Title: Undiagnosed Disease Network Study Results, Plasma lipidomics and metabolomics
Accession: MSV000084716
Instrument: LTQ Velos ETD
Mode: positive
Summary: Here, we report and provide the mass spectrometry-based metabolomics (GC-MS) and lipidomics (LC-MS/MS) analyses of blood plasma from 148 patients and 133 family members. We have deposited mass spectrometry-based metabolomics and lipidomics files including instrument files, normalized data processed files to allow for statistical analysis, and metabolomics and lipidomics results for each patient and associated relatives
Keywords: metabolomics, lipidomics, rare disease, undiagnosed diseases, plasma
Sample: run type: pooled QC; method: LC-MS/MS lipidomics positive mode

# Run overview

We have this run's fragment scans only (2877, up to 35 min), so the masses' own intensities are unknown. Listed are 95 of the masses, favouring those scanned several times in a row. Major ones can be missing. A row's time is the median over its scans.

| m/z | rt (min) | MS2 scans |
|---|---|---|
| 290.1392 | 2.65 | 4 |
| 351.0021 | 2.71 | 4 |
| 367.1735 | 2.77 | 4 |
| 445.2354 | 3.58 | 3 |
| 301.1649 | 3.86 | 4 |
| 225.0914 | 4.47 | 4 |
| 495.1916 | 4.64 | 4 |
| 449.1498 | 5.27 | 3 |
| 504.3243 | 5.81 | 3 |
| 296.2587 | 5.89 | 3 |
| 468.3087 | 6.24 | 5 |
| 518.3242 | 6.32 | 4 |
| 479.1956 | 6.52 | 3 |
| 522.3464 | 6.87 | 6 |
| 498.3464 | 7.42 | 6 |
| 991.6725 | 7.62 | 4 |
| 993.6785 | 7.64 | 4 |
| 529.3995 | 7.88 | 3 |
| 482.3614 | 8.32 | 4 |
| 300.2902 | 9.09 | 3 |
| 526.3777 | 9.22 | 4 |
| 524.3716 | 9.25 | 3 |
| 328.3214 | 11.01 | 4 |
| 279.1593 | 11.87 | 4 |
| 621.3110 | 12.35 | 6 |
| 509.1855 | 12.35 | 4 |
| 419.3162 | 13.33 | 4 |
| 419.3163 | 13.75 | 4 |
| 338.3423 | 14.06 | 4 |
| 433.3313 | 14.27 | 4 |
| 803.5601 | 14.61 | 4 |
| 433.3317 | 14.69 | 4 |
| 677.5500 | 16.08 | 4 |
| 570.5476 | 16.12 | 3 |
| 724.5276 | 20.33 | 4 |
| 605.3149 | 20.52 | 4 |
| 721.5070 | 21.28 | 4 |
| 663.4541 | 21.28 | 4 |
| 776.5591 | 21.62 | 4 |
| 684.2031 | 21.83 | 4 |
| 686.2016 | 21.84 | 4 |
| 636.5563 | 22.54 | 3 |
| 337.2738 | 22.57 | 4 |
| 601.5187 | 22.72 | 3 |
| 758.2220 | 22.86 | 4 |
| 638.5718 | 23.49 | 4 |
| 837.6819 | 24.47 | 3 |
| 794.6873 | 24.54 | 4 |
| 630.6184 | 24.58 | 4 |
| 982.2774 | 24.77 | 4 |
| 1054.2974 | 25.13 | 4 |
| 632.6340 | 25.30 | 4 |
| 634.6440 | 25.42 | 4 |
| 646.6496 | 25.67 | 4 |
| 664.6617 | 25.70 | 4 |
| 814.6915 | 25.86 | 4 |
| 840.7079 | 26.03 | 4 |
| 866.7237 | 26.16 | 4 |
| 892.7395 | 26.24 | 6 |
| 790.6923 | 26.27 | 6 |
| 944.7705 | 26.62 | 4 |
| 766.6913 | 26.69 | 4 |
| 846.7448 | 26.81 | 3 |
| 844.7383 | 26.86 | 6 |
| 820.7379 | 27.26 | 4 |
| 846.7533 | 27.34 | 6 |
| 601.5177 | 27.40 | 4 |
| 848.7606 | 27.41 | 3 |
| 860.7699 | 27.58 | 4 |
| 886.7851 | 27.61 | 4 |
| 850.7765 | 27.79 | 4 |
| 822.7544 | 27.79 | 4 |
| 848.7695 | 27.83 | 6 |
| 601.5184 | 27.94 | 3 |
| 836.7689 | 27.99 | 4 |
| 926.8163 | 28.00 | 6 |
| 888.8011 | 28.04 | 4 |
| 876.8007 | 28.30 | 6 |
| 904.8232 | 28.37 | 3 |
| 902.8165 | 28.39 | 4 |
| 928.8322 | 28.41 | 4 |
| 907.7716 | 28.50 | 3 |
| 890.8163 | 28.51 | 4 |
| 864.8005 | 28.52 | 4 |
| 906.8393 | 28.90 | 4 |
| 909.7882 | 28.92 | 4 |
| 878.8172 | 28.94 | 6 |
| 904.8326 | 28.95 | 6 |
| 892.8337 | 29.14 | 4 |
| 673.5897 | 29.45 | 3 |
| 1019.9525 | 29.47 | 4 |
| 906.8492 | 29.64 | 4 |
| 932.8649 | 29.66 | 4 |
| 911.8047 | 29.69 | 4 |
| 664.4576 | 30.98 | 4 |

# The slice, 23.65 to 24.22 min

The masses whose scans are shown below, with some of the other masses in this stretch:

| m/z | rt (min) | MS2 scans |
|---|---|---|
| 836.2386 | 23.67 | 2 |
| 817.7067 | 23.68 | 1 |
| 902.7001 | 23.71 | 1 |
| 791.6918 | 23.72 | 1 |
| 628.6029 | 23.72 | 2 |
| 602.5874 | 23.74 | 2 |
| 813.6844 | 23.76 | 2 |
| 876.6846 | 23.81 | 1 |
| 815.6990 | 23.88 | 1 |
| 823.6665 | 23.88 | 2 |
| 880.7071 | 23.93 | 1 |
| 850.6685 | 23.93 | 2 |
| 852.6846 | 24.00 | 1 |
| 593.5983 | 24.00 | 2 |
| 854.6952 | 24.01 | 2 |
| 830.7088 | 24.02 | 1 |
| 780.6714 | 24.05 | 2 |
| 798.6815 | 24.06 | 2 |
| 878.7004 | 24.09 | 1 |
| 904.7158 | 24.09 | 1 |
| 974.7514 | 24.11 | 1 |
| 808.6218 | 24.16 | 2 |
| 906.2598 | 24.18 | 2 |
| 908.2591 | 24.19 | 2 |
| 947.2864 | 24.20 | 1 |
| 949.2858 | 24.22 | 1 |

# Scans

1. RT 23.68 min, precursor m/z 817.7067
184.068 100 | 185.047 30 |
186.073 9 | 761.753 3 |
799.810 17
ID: Ion formula probably C47H96N2O6P+. The selected precursor is its M+2 isotope peak.

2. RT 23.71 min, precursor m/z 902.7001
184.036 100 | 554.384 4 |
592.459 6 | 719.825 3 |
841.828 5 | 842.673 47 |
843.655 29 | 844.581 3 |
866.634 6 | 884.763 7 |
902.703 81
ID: Ion formula probably C54H97NO7P+. A better scan would help confirm this.

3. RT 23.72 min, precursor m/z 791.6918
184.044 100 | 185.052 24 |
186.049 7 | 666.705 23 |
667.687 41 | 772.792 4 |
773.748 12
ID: A weak lead: SM 40:0;O2, C45H93N2O6P, [M+H]+. The selected precursor is its M+2 isotope peak. Confidence 0.60.

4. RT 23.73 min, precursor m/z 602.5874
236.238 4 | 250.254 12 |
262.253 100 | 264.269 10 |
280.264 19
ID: Ion formula C40H76NO2+; adduct and structure open. Confidence 1.00.
Peak formulas, by exact mass: 250.254 = C17H32N+ | 262.253 = C18H32N+ | 264.269 = C18H34N+ | 280.264 = C18H34NO+

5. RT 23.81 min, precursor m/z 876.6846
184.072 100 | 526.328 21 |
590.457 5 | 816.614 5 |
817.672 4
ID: Ion formula probably C52H95NO7P+.

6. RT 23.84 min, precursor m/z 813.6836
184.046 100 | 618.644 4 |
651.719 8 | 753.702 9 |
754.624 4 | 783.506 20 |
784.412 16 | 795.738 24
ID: Ion formula probably C47H94N2O6P+. A better scan would help confirm this. Much of the strong signal is not assigned to this ion.

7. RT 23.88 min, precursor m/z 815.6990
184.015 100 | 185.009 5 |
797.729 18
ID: A weak lead: SM 42:1;O2, C47H95N2O6P, [M+H]+. Confidence 0.62.
Peak formulas, by exact mass: 184.015 = C7H7NO3P+

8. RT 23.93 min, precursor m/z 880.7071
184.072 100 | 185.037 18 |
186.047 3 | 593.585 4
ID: Ion formula probably C52H97NO7P+. The selected precursor is its M+2 isotope peak.

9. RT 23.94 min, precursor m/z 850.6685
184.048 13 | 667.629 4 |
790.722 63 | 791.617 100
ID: Likely the lipid PC 42:3 (C50H94NO8P, [M+H-H2O]+). Confidence 0.72.
Peak formulas, by exact mass: 791.617 = C47H86NO6P+•

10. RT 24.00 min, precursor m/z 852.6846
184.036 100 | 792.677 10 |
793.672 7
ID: Ion formula probably C50H95NO7P+. A better scan would help confirm this.

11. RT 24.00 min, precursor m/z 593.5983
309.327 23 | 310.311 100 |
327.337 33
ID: Likely CCCCCCCCCCCCCCCCCC(=O)NCCNC(=O)CCCCCCCCCCCCCCCCC or a close isomer (C38H76N2O2, [M+H]+). Confidence 0.75.
Peak formulas, by exact mass: 309.327 = C20H41N2+ | 310.311 = C20H40NO+ | 327.337 = C20H43N2O+

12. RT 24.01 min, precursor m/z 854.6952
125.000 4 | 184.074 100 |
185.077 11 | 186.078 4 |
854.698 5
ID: Likely formula C50H96NO7P ([M+H]+, ion C50H97NO7P+). Confidence 0.80.
Peak formulas, by exact mass: 125.000 = C2H6O4P+ | 184.074 = C5H15NO4P+ | 854.698 = C50H97NO7P+ (precursor)

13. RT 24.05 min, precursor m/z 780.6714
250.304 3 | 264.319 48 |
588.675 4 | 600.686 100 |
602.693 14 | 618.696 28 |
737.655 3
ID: Ion formula C47H90NO7+; adduct and structure open. A better scan would help confirm this. Much of the strong signal is not assigned to this ion.

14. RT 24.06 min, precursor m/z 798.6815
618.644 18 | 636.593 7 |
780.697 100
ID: Ion formula probably C47H92NO8+. Much of the strong signal is not assigned to this ion.

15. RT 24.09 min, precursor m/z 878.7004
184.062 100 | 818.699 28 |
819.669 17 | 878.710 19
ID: Ion formula probably C52H97NO7P+. A better scan would help confirm this. Much of the strong signal is not assigned to this ion.

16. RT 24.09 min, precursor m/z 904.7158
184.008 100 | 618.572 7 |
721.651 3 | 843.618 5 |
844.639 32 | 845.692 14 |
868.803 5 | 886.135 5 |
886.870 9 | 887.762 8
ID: Ion formula probably C54H99NO7P+. A better scan would help confirm this. Confidence 0.79.

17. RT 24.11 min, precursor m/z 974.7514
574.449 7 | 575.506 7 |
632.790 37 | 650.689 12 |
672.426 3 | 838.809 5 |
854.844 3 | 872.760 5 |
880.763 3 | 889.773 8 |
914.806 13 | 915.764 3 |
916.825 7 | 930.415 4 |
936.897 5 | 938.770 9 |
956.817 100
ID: Ion formula probably C54H104NO13+. A better scan would help confirm this. Much of the strong signal is not assigned to this ion.

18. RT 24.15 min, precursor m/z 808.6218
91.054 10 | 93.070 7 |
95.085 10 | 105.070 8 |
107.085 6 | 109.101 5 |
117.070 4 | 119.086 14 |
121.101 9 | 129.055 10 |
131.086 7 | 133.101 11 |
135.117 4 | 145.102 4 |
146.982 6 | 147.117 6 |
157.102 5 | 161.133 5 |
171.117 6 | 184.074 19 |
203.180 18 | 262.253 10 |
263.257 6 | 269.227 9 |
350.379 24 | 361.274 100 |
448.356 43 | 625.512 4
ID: Ion formula C47H87NO7P+; adduct and structure open. Confidence 0.99. Class: Glycerophospholipids.
Peak formulas, by exact mass: 91.054 = C7H7+ | 93.070 = C7H9+ | 95.085 = C7H11+ | 105.070 = C8H9+ | 107.085 = C8H11+ | 109.101 = C8H13+ | 117.070 = C9H9+ | 119.086 = C9H11+ | 121.101 = C9H13+ | 129.055 = C6H9O3+ | 131.086 = C10H11+ | 133.101 = C10H13+ | 135.117 = C10H15+ | 147.117 = C11H15+ | 157.102 = C12H13+ | 161.133 = C12H17+ | 171.117 = C13H15+ | 184.074 = C5H15NO4P+ | 203.180 = C15H23+ | 262.253 = C18H32N+ | 269.227 = C20H29+ | 350.379 = C24H48N+ | 361.274 = C23H37O3+ | 448.356 = C24H51NO4P+

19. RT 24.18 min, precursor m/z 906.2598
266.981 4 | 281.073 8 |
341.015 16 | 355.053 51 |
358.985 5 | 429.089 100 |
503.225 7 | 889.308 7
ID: Likely siloxane background ion. Confidence 0.95.

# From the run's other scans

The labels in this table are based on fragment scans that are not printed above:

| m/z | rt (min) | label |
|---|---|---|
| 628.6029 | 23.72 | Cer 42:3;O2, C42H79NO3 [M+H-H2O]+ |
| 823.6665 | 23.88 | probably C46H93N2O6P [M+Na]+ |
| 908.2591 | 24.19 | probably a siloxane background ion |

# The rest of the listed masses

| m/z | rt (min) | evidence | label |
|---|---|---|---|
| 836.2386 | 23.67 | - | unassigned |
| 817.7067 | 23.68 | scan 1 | perhaps an isotope peak of C47H96N2O6P+ |
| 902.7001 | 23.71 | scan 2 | tentatively C54H97NO7P+ |
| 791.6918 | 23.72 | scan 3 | perhaps an isotope peak of C45H94N2O6P+ |
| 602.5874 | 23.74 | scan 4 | C40H76NO2+ |
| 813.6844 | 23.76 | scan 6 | tentatively C47H94N2O6P+ (the spectrum may be mixed) |
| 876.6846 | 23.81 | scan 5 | tentatively C52H95NO7P+ |
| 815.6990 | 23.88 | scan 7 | tentatively SM 42:1;O2, C47H95N2O6P [M+H]+ |
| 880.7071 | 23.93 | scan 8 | perhaps an isotope peak of C52H97NO7P+ |
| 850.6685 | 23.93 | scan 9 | likely PC 42:3, C50H94NO8P [M+H-H2O]+ |
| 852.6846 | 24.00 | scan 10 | tentatively C50H95NO7P+ |
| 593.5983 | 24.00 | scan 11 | likely CCCCCCCCCCCCCCCCCC(=O)NCCNC(=O)CCCCCCCCCCCCCCCCC or an isomer, C38H76N2O2 [M+H]+, usually a lab contaminant |
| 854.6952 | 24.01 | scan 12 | probably C50H96NO7P [M+H]+ |
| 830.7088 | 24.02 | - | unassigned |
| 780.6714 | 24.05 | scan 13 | probably C47H90NO7+ (the spectrum may be mixed) |
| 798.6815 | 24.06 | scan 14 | tentatively C47H92NO8+ (the spectrum may be mixed) |
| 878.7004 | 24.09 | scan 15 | tentatively C52H97NO7P+ (the spectrum may be mixed) |
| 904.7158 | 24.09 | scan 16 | tentatively C54H99NO7P+ |
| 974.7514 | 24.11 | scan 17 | tentatively C54H104NO13+ (the spectrum may be mixed) |
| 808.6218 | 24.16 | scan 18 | C47H87NO7P+ |
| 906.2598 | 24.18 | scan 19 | probably a siloxane background ion |
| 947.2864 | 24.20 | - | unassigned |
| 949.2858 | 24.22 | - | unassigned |